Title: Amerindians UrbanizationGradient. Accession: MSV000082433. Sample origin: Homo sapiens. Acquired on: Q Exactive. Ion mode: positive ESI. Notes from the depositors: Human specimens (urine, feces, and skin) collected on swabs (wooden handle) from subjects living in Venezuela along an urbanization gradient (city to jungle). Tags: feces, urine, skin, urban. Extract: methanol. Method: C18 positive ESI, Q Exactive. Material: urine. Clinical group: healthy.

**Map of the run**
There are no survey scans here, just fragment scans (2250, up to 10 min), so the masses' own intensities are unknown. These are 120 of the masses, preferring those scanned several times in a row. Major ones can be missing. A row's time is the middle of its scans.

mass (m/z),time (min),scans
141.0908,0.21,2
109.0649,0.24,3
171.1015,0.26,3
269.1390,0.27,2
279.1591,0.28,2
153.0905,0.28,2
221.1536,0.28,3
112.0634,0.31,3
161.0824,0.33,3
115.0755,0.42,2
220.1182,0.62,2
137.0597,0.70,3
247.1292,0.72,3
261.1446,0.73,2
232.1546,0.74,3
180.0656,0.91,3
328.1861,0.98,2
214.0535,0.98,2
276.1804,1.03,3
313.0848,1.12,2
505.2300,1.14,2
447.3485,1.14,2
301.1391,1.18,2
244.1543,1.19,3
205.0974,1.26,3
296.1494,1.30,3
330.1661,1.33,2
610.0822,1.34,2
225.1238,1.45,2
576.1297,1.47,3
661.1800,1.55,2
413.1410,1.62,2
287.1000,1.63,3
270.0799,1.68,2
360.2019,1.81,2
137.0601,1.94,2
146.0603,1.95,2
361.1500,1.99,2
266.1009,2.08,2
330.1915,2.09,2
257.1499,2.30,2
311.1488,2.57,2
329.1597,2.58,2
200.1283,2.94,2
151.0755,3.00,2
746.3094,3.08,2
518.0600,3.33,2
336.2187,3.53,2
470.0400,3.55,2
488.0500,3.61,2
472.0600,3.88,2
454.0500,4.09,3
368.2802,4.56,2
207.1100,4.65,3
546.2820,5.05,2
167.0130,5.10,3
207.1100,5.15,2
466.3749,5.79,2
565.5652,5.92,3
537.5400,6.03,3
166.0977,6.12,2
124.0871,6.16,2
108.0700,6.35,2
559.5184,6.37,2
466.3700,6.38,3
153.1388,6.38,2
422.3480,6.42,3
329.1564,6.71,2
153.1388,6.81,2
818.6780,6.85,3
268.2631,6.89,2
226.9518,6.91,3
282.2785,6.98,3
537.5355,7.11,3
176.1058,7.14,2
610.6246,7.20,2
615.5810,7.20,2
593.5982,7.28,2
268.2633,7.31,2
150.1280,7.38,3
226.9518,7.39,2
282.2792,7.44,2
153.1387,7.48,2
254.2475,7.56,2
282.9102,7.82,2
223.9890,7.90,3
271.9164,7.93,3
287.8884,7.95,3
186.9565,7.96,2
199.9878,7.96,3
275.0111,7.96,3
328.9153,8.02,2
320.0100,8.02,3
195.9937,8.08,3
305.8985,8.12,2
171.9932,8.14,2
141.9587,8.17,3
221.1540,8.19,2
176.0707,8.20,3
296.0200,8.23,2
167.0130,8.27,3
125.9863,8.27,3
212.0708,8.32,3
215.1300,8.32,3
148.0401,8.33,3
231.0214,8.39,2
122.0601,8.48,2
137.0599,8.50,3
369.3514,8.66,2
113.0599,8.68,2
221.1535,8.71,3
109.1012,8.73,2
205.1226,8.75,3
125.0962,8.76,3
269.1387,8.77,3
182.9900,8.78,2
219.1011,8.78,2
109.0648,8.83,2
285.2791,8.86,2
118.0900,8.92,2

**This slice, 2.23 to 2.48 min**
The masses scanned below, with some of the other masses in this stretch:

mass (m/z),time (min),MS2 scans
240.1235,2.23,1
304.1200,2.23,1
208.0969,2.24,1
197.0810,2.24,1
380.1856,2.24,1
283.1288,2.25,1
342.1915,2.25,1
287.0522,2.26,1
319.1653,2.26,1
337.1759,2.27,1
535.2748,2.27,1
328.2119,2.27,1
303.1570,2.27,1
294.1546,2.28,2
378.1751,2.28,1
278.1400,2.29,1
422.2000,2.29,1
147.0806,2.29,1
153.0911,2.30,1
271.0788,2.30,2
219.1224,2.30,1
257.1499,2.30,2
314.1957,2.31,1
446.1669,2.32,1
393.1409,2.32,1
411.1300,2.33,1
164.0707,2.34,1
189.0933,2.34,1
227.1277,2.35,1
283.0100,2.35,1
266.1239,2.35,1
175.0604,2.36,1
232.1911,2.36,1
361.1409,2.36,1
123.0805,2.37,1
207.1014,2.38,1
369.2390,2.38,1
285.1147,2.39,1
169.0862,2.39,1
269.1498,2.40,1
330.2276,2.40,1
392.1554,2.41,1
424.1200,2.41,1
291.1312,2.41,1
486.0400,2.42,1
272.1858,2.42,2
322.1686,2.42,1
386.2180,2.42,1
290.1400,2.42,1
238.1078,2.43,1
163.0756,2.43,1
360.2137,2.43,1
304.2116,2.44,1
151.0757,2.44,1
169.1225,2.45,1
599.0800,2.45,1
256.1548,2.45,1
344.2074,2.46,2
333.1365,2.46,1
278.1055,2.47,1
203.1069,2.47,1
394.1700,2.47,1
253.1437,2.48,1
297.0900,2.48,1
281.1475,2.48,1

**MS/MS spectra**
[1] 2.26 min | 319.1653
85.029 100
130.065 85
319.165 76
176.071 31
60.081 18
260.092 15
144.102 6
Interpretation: Tentatively C[N+](C)(C)CC(CC(=O)[O-])OC(=O)Cc1c[nH]c2ccccc12 (C17H22N2O4, [M+H]+). (p = 0.63). Class: Indoles and derivatives.
Peak assignments:
  60.081 C3H10N+
  85.029 C4H5O2+
  130.065 C9H8N+
  144.102 C7H14NO2+
  176.071 C10H10NO2+
  260.092 C14H14NO4+
  319.165 precursor
Candidates for C17H22N2O4 [M+H]+, with the chance of each:
  C[N+](C)(C)CC(CC(=O)[O-])OC(=O)Cc1c[nH]c2ccccc12: 0.63
  not listed: 0.37

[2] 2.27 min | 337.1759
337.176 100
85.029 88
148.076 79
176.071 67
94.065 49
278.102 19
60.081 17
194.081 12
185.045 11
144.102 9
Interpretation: Likely formula C17H24N2O5 ([M+H]+, ion C17H25N2O5+). (p = 0.90).
Peak assignments:
  60.081 C3H10N+
  85.029 C4H5O2+
  94.065 C6H8N+
  144.102 C7H14NO2+
  148.076 C9H10NO+
  176.071 C10H10NO2+
  185.045 C8H9O5+
  194.081 C10H12NO3+
  278.102 C14H16NO5+
  337.176 precursor
Candidates for C17H24N2O5 [M+H]+, with the chance of each:
  C[N+](C)(C)CC(CC(=O)[O-])OC(=O)CCC(=O)Nc1ccccc1 (in silico): 0.22
  not listed: 0.78

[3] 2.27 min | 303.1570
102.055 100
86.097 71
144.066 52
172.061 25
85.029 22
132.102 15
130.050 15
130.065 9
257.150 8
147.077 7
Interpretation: Likely formula C13H22N2O6 ([M+H]+, ion C13H23N2O6+). (p = 0.88). Class: Carboxylic acids and derivatives.
Peak assignments:
  85.029 C4H5O2+
  86.097 C5H12N+
  102.055 C4H8NO2+
  130.050 C5H8NO3+
  130.065 C9H8N+
  132.102 C6H14NO2+
  144.066 C6H10NO3+
  147.077 C5H11N2O3+
  172.061 C7H10NO4+
  257.150 C12H21N2O4+

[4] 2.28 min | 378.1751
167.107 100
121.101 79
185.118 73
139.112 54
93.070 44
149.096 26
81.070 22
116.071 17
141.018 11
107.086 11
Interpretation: Composition C16H28NO9+; not identified further. (p = 1.00).
Peak assignments:
  81.070 C6H9+
  93.070 C7H9+
  107.086 C8H11+
  121.101 C9H13+
  139.112 C9H15O+
  141.018 C6H5O4+
  149.096 C10H13O+
  167.107 C10H15O2+
  185.118 C10H17O3+

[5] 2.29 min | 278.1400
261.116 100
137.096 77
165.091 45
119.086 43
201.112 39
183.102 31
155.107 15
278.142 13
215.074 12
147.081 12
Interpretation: Tentative composition C15H20NO4+. This scan alone may not settle the call. (p = 0.88).
Peak assignments:
  119.086 C9H11+
  137.096 C9H13O+
  147.081 C10H11O+
  155.107 C9H15O2+
  165.091 C10H13O2+
  183.102 C10H15O3+
  201.112 C10H17O4+
  278.142 precursor

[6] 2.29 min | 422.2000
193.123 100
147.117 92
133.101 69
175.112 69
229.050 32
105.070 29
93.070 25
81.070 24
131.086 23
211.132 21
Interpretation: Tentative composition C18H32NO10+. (p = 0.59).
Peak assignments:
  81.070 C6H9+
  93.070 C7H9+
  105.070 C8H9+
  131.086 C10H11+
  133.101 C10H13+
  147.117 C11H15+
  175.112 C12H15O+
  193.123 C12H17O2+
  229.050 C13H9O4+

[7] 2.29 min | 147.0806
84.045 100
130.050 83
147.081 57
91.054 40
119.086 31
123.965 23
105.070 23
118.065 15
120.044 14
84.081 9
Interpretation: Composition C10H11O+; not identified further. Possibly formed in the source.

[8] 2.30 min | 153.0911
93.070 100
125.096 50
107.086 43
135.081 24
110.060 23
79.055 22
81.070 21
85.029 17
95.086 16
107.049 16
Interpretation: Composition C9H13O2+; not identified further. (p = 1.00).
Peak assignments:
  79.055 C6H7+
  81.070 C6H9+
  85.029 C4H5O2+
  93.070 C7H9+
  95.086 C7H11+
  107.049 C7H7O+
  107.086 C8H11+
  125.096 C8H13O+
  135.081 C9H11O+

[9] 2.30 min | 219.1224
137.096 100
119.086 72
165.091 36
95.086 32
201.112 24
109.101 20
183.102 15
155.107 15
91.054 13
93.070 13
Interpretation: Tentatively 4-hydroxydecanedioic acid, O=C(O)CCCCCC(O)CCC(=O)O or a related isomer (C10H18O5, [M+H]+). (p = 0.68). Class: Hydroxy acids and derivatives.
Peak assignments:
  91.054 C7H7+
  93.070 C7H9+
  95.086 C7H11+
  109.101 C8H13+
  119.086 C9H11+
  137.096 C9H13O+
  155.107 C9H15O2+
  165.091 C10H13O2+
  183.102 C10H15O3+
  201.112 C10H17O4+

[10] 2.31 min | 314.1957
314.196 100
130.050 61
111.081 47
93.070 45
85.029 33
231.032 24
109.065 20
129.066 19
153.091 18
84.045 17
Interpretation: Level 3: CAR 9:2;O | C16H27NO5 | [M+H]+.
Peak assignments:
  84.045 C4H6NO+
  85.029 C4H5O2+
  93.070 C7H9+
  109.065 C7H9O+
  111.081 C7H11O+
  130.050 C5H8NO3+
  153.091 C9H13O2+
  314.196 precursor

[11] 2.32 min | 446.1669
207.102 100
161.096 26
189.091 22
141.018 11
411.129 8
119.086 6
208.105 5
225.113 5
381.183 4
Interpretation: Likely formula C19H24O11 ([M+NH4]+, ion C19H28NO11+). (p = 0.95).
Peak assignments:
  119.086 C9H11+
  141.018 C6H5O4+
  161.096 C11H13O+
  189.091 C12H13O2+
  207.102 C12H15O3+
  225.113 C12H17O4+
  411.129 C19H23O10+

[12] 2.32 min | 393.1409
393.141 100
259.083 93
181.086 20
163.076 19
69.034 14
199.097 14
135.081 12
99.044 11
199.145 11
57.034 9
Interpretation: Likely formula C17H20N4O7 ([M+H]+, ion C17H21N4O7+). (p = 0.78). Class: Pteridines and derivatives.
Peak assignments:
  57.034 C3H5O+
  69.034 C4H5O+
  99.044 C5H7O2+
  135.081 C9H11O+
  163.076 C10H11O2+
  181.086 C10H13O3+
  199.097 C10H15O4+
  393.141 precursor
Candidates for C17H20N4O7 [M+H]+, with the chance of each:
  Cc1cc2nc3c(=O)[nH]c(=O)nc-3n(CC(O)C(O)C(O)CO)c2cc1CO: 0.06
  Riboflavol, Cc1cc2nc3c(=O)n(O)c(=O)nc-3n(CC(O)C(O)C(O)CO)c2cc1C: 0.05
  Cc1cc2c(nc3c(=O)[nH]c(=O)nc-3n2CC(O)C(O)C(O)CO)c(O)c1C (in silico): 0.03
  not listed: 0.86

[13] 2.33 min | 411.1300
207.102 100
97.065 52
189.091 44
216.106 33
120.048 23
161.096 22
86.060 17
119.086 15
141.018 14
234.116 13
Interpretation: Comes out with scan 11, and together they fit one molecule, C19H24O11, as [M+NH4]+ there and [M+H-H2O]+ here. That would make the ion C19H23O10+.
Peak assignments:
  97.065 C6H9O+
  119.086 C9H11+
  141.018 C6H5O4+
  161.096 C11H13O+
  189.091 C12H13O2+
  207.102 C12H15O3+

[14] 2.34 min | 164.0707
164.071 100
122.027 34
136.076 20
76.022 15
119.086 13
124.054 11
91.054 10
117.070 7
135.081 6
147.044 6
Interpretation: Tentative composition C9H10NO2+.

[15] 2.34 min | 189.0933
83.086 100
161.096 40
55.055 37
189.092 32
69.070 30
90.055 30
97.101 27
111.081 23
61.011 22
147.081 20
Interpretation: Fragments with one fitting formula: 111.081 C7H11O+, 97.101 C7H13+, 83.086 C6H11+, 69.070 C5H9+, 55.055 C4H7+. Formula: undetermined. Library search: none.

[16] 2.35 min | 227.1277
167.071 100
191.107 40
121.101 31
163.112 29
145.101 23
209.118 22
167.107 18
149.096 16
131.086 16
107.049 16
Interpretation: Likely formula C12H18O4 ([M+H]+, ion C12H19O4+). (p = 0.93).
Peak assignments:
  107.049 C7H7O+
  121.101 C9H13+
  131.086 C10H11+
  145.101 C11H13+
  149.096 C10H13O+
  163.112 C11H15O+
  167.071 C9H11O3+
  167.107 C10H15O2+
  191.107 C12H15O2+
  209.118 C12H17O3+

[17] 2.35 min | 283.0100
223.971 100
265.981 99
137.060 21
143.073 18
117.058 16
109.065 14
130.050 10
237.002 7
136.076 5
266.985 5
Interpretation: Tentative composition C11H12BrN2O2+. (p = 0.80).
Peak assignments:
  109.065 C7H9O+
  117.058 C8H7N+•
  136.076 C8H10NO+
  137.060 C8H9O2+
  143.073 C10H9N+•
  223.971 C9H7BrNO+
  237.002 C10H10BrN2+
  265.981 C11H9BrNO2+

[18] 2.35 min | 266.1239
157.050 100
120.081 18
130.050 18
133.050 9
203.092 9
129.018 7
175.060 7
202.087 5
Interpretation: Likely formula C10H16O7 ([M+NH4]+, ion C10H20NO7+). (p = 0.92). Class: Carboxylic acids and derivatives.
Peak assignments:
  129.018 C5H5O4+
  133.050 C5H9O4+
  157.050 C7H9O4+
  175.060 C7H11O5+
  203.092 C9H15O5+
Candidates for C10H16O7 [M+NH4]+, with the chance of each:
  CCOC(=O)CC(O)(CC(=O)OCC)C(=O)O: 0.23
  5-ethoxy-3-ethoxycarbonyl-3-hydroxy-5-oxopentanoic acid, CCOC(=O)CC(O)(CC(=O)O)C(=O)OCC: 0.18
  2-ethoxy-3-(2-ethoxy-2-oxoethyl)butanedioic acid, CCOC(=O)CC(C(=O)O)C(OCC)C(=O)O: 0.04
  2-ethoxy-2-(2-ethoxy-2-oxoethyl)butanedioic acid, CCOC(=O)CC(CC(=O)O)(OCC)C(=O)O: 0.03
  not listed: 0.52

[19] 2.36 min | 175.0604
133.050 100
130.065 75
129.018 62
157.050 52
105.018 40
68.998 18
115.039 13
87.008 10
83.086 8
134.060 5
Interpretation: Likely formula C7H10O5 ([M+H]+, ion C7H11O5+). (p = 0.97).
Peak assignments:
  68.998 C3HO2+
  87.008 C3H3O3+
  105.018 C3H5O4+
  115.039 C5H7O3+
  129.018 C5H5O4+
  133.050 C5H9O4+
  157.050 C7H9O4+

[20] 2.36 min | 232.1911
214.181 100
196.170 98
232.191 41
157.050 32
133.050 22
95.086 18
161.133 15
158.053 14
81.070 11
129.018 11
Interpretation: Likely formula C12H25NO3 ([M+H]+, ion C12H26NO3+). (p = 0.80).
Peak assignments:
  81.070 C6H9+
  95.086 C7H11+
  161.133 C12H17+
  196.170 C12H22NO+
  214.181 C12H24NO2+
  232.191 precursor

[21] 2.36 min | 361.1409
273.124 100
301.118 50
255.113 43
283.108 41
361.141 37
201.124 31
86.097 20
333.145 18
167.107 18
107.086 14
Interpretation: Likely formula C18H20N2O6 ([M+H]+, ion C18H21N2O6+). (p = 0.92).
Peak assignments:
  86.097 C5H12N+
  107.086 C8H11+
  167.107 C10H15O2+
  255.113 C15H15N2O2+
  273.124 C15H17N2O3+
  283.108 C16H15N2O3+
  301.118 C16H17N2O4+
  333.145 C17H21N2O5+
  361.141 precursor
Candidates for C18H20N2O6 [M+H]+, with the chance of each:
  CC1=C(CCC(=O)O)C(=Cc2[nH]c(C=O)c(C)c2CCC(=O)O)NC1=O (in silico): 0.09
  Cc1c(-c2[nH]c(C=O)c(CCC(=O)O)c2C)[nH]c(C=O)c1CCC(=O)O (in silico): 0.03
  Cc1c(C=O)[nH]c(-c2[nH]c(C=O)c(C)c2CCC(=O)O)c1CCC(=O)O (in silico): 0.03
  not listed: 0.85

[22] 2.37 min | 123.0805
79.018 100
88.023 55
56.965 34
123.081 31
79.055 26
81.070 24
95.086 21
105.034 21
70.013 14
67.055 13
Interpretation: Likely formula C8H10O ([M+H]+, ion C8H11O+). (p = 0.96).
Peak assignments:
  67.055 C5H7+
  79.018 C5H3O+
  79.055 C6H7+
  81.070 C6H9+
  95.086 C7H11+
  123.081 precursor

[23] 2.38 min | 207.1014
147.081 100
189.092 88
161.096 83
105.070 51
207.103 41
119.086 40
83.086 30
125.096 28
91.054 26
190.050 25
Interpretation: Formula only (level 4): ion C12H15O3+; adduct uncertain.
Peak assignments:
  83.086 C6H11+
  91.054 C7H7+
  105.070 C8H9+
  119.086 C9H11+
  125.096 C8H13O+
  147.081 C10H11O+
  161.096 C11H13O+
  189.092 C12H13O2+
  207.103 precursor

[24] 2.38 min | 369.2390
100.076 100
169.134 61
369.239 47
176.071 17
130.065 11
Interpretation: Tentative composition C19H33N2O5+. (p = 0.90).
Peak assignments:
  100.076 C5H10NO+
  130.065 C9H8N+
  169.134 C9H17N2O+
  176.071 C10H10NO2+
  369.239 precursor

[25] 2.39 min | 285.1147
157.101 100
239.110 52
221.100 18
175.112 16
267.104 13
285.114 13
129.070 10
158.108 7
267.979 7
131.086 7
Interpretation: Likely formula C14H20O4S ([M+H]+, ion C14H21O4S+). (p = 0.82).
Peak assignments:
  129.070 C10H9+
  131.086 C10H11+
  157.101 C12H13+
  175.112 C12H15O+
  221.100 C13H17OS+
  239.110 C13H19O2S+
  267.104 C14H19O3S+
  285.114 precursor

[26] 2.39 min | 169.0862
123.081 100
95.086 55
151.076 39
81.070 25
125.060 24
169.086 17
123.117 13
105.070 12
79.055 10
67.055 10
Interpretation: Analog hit: Terrein | CCCC1CC(=O)C(=O)C1=O | [M+H]+ | delta +14.0157 | +CH2. So [M+H]+ of C9H12O3. The scaffold is a hypothesis.
Peak assignments:
  67.055 C5H7+
  79.055 C6H7+
  81.070 C6H9+
  95.086 C7H11+
  105.070 C8H9+
  123.081 C8H11O+
  125.060 C7H9O2+
  151.076 C9H11O2+
  169.086 precursor

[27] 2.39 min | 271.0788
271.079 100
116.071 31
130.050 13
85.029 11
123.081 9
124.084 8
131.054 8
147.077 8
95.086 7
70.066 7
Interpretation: Elutes with scan 18, and together they fit one molecule, C10H16O7, as [M+NH4]+ there and [M+Na]+ here. From this scan alone: Fragments with one fitting formula: 147.077 C5H11N2O3+, 130.050 C5H8NO3+, 116.071 C5H10NO2+, 85.029 C4H5O2+, 70.066 C4H8N+. Often a marker: 70.066 (proline immonium); isomers are possible. Formula candidates: C8H11N6O5+, score 0.11. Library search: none.

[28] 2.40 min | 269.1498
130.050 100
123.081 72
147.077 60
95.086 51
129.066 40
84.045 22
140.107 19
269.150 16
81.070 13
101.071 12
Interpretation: Likely formula C13H20N2O4 ([M+H]+, ion C13H21N2O4+). (p = 0.75). Class: Carboxylic acids and derivatives.
Peak assignments:
  81.070 C6H9+
  84.045 C4H6NO+
  95.086 C7H11+
  101.071 C4H9N2O+
  123.081 C8H11O+
  129.066 C5H9N2O2+
  130.050 C5H8NO3+
  140.107 C8H14NO+
  147.077 C5H11N2O3+
  269.150 precursor

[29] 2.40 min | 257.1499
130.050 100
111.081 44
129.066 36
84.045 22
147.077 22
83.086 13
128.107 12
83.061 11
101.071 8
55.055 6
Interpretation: Likely formula C12H20N2O4 ([M+H]+, ion C12H21N2O4+). (p = 0.74). Class: Carboxylic acids and derivatives.
Peak assignments:
  55.055 C4H7+
  83.061 C4H7N2+
  83.086 C6H11+
  84.045 C4H6NO+
  101.071 C4H9N2O+
  111.081 C7H11O+
  128.107 C7H14NO+
  129.066 C5H9N2O2+
  130.050 C5H8NO3+
  147.077 C5H11N2O3+
Candidates for C12H20N2O4 [M+H]+, with the chance of each:
  N(2)-[(2E)-3-methylhex-2-enoyl]-glutamine, CCCC(C)=CC(=O)NC(CCC(N)=O)C(=O)O: 0.17
  5-amino-2-(hept-2-enoylamino)-5-oxopentanoic acid, CCCCC=CC(=O)NC(CCC(N)=O)C(=O)O (in silico): 0.06
  not listed: 0.77

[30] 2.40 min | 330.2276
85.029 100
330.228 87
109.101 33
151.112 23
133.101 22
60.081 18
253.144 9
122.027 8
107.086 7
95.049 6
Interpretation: acylcarnitine; CAR 10:1;O; C17H31NO5; [M+H]+.
Peak assignments:
  60.081 C3H10N+
  85.029 C4H5O2+
  95.049 C6H7O+
  107.086 C8H11+
  109.101 C8H13+
  133.101 C10H13+
  151.112 C10H15O+
  253.144 C14H21O4+
  330.228 precursor

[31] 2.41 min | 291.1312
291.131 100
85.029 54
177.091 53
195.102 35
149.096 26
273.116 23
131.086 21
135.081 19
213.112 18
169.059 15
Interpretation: Elutes with scan 28, and together they fit one molecule, C13H20N2O4, as [M+H]+ there and [M+Na]+ here. That would make the ion C13H20N2NaO4+.
Peak assignments:
  85.029 C4H5O2+
  131.086 C10H11+
  135.081 C9H11O+
  149.096 C10H13O+
  169.059 C5H10N2NaO3+
  177.091 C11H13O2+
  195.102 C11H15O3+
  213.112 C11H17O4+
  291.131 precursor

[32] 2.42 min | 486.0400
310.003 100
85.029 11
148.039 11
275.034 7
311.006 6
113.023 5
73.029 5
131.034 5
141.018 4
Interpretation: Fragments with one fitting formula: 113.023 C5H5O3+, 85.029 C4H5O2+. Formula: undetermined. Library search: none.

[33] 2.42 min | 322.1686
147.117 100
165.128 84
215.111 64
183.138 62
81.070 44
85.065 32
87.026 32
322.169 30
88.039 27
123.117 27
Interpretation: Likely formula C14H27NO5S ([M+H]+, ion C14H28NO5S+). (p = 0.99). Class: Carboxylic acids and derivatives.
Peak assignments:
  81.070 C6H9+
  85.065 C5H9O+
  87.026 C4H7S+
  88.039 C3H6NO2+
  123.117 C9H15+
  147.117 C11H15+
  165.128 C11H17O+
  183.138 C11H19O2+
  215.111 C11H19O2S+
  322.169 precursor

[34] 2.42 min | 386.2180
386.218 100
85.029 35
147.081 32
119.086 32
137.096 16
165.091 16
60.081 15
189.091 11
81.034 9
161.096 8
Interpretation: Likely formula C19H31NO7 ([M+H]+, ion C19H32NO7+). (p = 0.91). Class: Fatty Acyls.
Peak assignments:
  60.081 C3H10N+
  81.034 C5H5O+
  85.029 C4H5O2+
  119.086 C9H11+
  137.096 C9H13O+
  147.081 C10H11O+
  161.096 C11H13O+
  165.091 C10H13O2+
  189.091 C12H13O2+
  386.218 precursor

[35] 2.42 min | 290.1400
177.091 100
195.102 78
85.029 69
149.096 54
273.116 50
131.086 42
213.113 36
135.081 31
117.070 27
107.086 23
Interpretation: Formula candidates: C16H20NO4+, score 0.51. Under C16H20NO4+: peaks explained: 213.113 C11H17O4+, 195.102 C11H15O3+, 177.091 C11H13O2+, 149.096 C10H13O+, 135.081 C9H11O+, 131.086 C10H11+, 117.070 C9H9+, 107.086 C8H11+, 85.029 C4H5O2+. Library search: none.

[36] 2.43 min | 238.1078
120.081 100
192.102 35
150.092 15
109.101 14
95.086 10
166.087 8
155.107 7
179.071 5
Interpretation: Likely formula C12H15NO4 ([M+H]+, ion C12H16NO4+). (p = 0.98). Class: Carboxylic acids and derivatives.
Peak assignments:
  95.086 C7H11+
  109.101 C8H13+
  120.081 C8H10N+
  150.092 C9H12NO+
  155.107 C9H15O2+
  166.087 C9H12NO2+
  179.071 C10H11O3+
  192.102 C11H14NO2+
Candidates for C12H15NO4 [M+H]+, with the chance of each:
  N-lactoyl-phenylalanine, CC(O)C(=O)NC(Cc1ccccc1)C(=O)O: 0.21
  not listed: 0.79

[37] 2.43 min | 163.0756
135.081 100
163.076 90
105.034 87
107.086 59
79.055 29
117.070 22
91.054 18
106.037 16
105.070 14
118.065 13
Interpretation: Composition C10H11O2+; not identified further. (p = 1.00).
Peak assignments:
  79.055 C6H7+
  91.054 C7H7+
  105.034 C7H5O+
  105.070 C8H9+
  107.086 C8H11+
  117.070 C9H9+
  135.081 C9H11O+
  163.076 precursor

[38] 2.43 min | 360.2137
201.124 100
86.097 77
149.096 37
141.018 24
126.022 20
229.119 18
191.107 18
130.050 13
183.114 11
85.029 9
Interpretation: Tentatively Asp-Ile-Ile, CCC(C)C(NC(=O)C(NC(=O)C(N)CC(=O)O)C(C)CC)C(=O)O or a related isomer (C16H29N3O6, [M+H]+). This scan alone may not settle the call. (p = 0.50).
Peak assignments:
  85.029 C4H5O2+
  86.097 C5H12N+
  130.050 C5H8NO3+
  141.018 C6H5O4+
  149.096 C10H13O+
  183.114 C9H15N2O2+
  191.107 C12H15O2+
  201.124 C9H17N2O3+
  229.119 C10H17N2O4+

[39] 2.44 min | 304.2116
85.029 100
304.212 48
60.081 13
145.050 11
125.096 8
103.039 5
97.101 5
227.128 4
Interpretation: Lipid: CAR 8:0;O (C15H29NO5, [M+H]+).
Peak assignments:
  60.081 C3H10N+
  85.029 C4H5O2+
  97.101 C7H13+
  103.039 C4H7O3+
  125.096 C8H13O+
  145.050 C6H9O4+
  227.128 C12H19O4+
  304.212 precursor

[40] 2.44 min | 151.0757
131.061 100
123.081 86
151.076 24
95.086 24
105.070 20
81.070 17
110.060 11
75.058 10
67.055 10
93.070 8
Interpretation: Appears at about the same time as scan 26, and the two masses fit one molecule, C9H12O3, as [M+H]+ there and [M+H-H2O]+ here. The ion is then C9H11O2+.
Peak assignments:
  67.055 C5H7+
  81.070 C6H9+
  93.070 C7H9+
  95.086 C7H11+
  105.070 C8H9+
  123.081 C8H11O+
  151.076 precursor
Candidates for C9H10O2 [M+H]+, with the chance of each:
  2-Ethyl-4-(2-furanyl)-2-propenal, CCC(C=O)=Cc1ccco1: 0.10
  3,3-dimethyl-6-oxocyclohexa-1,4-diene-1-carbaldehyde, CC1(C)C=CC(=O)C(C=O)=C1: 0.06
  3-(3-methyl-2-oxocyclopent-3-en-1-ylidene)propanal, CC1=CCC(=CCC=O)C1=O: 0.05
  3-methyl-5,6-dihydro-4H-1-benzofuran-2-one, CC1=C2CCCC=C2OC1=O: 0.04
  not listed: 0.75

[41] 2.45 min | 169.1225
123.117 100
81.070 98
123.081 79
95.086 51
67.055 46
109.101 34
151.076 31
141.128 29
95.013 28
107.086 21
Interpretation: Composition C10H17O2+; not identified further. (p = 1.00).
Peak assignments:
  67.055 C5H7+
  81.070 C6H9+
  95.086 C7H11+
  107.086 C8H11+
  109.101 C8H13+
  123.081 C8H11O+
  123.117 C9H15+
  141.128 C9H17O+

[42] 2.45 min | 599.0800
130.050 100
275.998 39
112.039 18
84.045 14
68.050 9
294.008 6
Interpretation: Fragments with one fitting formula: 130.050 C5H8NO3+, 112.039 C5H6NO2+, 84.045 C4H6NO+, 68.050 C4H6N+. Formula candidates: C27H23N2O10S2+, score 0.08. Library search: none.

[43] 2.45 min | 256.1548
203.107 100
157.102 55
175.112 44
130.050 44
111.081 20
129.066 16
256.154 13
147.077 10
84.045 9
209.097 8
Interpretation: Composition C13H22NO4+; not identified further. (p = 1.00).
Peak assignments:
  111.081 C7H11O+
  157.102 C12H13+
  175.112 C12H15O+
  203.107 C13H15O2+
  256.154 precursor

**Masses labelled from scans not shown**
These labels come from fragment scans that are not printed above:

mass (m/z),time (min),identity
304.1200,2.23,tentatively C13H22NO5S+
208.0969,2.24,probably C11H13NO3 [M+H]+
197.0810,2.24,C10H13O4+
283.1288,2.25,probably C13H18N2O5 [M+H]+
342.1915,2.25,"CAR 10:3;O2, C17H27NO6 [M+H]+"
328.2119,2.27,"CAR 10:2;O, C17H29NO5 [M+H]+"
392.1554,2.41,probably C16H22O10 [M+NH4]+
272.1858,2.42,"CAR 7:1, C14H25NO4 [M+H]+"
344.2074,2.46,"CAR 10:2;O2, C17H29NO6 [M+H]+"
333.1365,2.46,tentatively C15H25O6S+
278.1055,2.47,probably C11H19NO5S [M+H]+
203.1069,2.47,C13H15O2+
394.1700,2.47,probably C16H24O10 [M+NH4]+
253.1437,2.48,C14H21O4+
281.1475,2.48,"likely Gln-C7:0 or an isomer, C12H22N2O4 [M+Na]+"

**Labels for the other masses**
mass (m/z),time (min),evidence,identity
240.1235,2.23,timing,probably [M+H-NH3]+ of the molecule that gives 257.1499 (C12H20N2O4)
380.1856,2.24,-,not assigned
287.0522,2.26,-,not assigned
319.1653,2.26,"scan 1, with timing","tentatively C[N+](C)(C)CC(CC(=O)[O-])OC(=O)Cc1c[nH]c2ccccc12, C17H22N2O4 [M+H]+, though it may just be [M+H-H2O]+ of the molecule that gives 337.1759 (C17H24N2O5)"
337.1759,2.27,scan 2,probably C17H24N2O5 [M+H]+
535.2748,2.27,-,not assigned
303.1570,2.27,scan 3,probably C13H22N2O6 [M+H]+
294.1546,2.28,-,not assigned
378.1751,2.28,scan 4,C16H28NO9+
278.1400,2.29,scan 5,tentatively C15H20NO4+
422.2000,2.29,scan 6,tentatively C18H32NO10+
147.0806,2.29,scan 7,probably C10H11O+
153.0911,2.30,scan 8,C9H13O2+
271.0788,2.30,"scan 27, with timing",probably [M+Na]+ of the molecule that gives 266.1239 (C10H16O7)
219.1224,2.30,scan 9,"tentatively 4-hydroxydecanedioic acid or an isomer, C10H18O5 [M+H]+"
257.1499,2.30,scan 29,probably C12H20N2O4 [M+H]+
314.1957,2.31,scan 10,"CAR 9:2;O, C16H27NO5 [M+H]+"
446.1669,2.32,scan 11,probably C19H24O11 [M+NH4]+
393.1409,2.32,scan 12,probably C17H20N4O7 [M+H]+
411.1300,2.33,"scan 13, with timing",probably [M+H-H2O]+ of the molecule that gives 446.1669 (C19H24O11)
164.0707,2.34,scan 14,tentatively C9H10NO2+
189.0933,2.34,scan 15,not assigned
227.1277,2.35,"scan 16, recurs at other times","probably C12H18O4 [M+H]+ (perhaps background, or a peak's tail)"
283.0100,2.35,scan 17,tentatively C11H12BrN2O2+
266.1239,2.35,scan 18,probably C10H16O7 [M+NH4]+
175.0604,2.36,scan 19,probably C7H10O5 [M+H]+
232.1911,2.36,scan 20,probably C12H25NO3 [M+H]+
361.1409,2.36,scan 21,probably C18H20N2O6 [M+H]+
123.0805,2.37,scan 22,probably C8H10O [M+H]+
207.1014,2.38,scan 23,C12H15O3+
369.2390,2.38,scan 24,tentatively C19H33N2O5+
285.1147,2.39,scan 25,probably C14H20O4S [M+H]+
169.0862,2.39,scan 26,probably C9H12O3 [M+H]+
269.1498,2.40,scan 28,probably C13H20N2O4 [M+H]+
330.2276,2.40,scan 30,"CAR 10:1;O, C17H31NO5 [M+H]+"
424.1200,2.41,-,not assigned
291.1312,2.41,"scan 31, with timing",probably [M+Na]+ of the molecule that gives 269.1498 (C13H20N2O4)
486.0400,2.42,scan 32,not assigned
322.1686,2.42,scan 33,probably C14H27NO5S [M+H]+
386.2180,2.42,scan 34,probably C19H31NO7 [M+H]+
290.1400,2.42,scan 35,not assigned
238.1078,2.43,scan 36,probably C12H15NO4 [M+H]+
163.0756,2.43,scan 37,C10H11O2+
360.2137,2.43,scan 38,"tentatively Asp-Ile-Ile or an isomer, C16H29N3O6 [M+H]+"
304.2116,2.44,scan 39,"CAR 8:0;O, C15H29NO5 [M+H]+"
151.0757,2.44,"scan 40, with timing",probably [M+H-H2O]+ of the molecule that gives 169.0862 (C9H12O3)
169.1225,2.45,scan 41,C10H17O2+
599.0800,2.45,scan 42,not assigned
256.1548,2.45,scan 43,C13H22NO4+
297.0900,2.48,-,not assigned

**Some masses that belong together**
- At 2.30 min, 2 masses probably come from one molecule, C12H20N2O4: 257.1499 [M+H]+ and 240.1235 [M+H-NH3]+.
- At 2.32 min, 2 masses probably come from one molecule, C19H24O11: 446.1669 [M+NH4]+ and 411.1300 [M+H-H2O]+.
- At 2.35 min, 2 masses probably come from one molecule, C10H16O7: 266.1239 [M+NH4]+ and 271.0788 [M+Na]+.
- At 2.39 min, 2 masses probably come from one molecule, C9H12O3: 169.0862 [M+H]+ and 151.0757 [M+H-H2O]+.
- At 2.40 min, 2 masses probably come from one molecule, C13H20N2O4: 269.1498 [M+H]+ and 291.1312 [M+Na]+.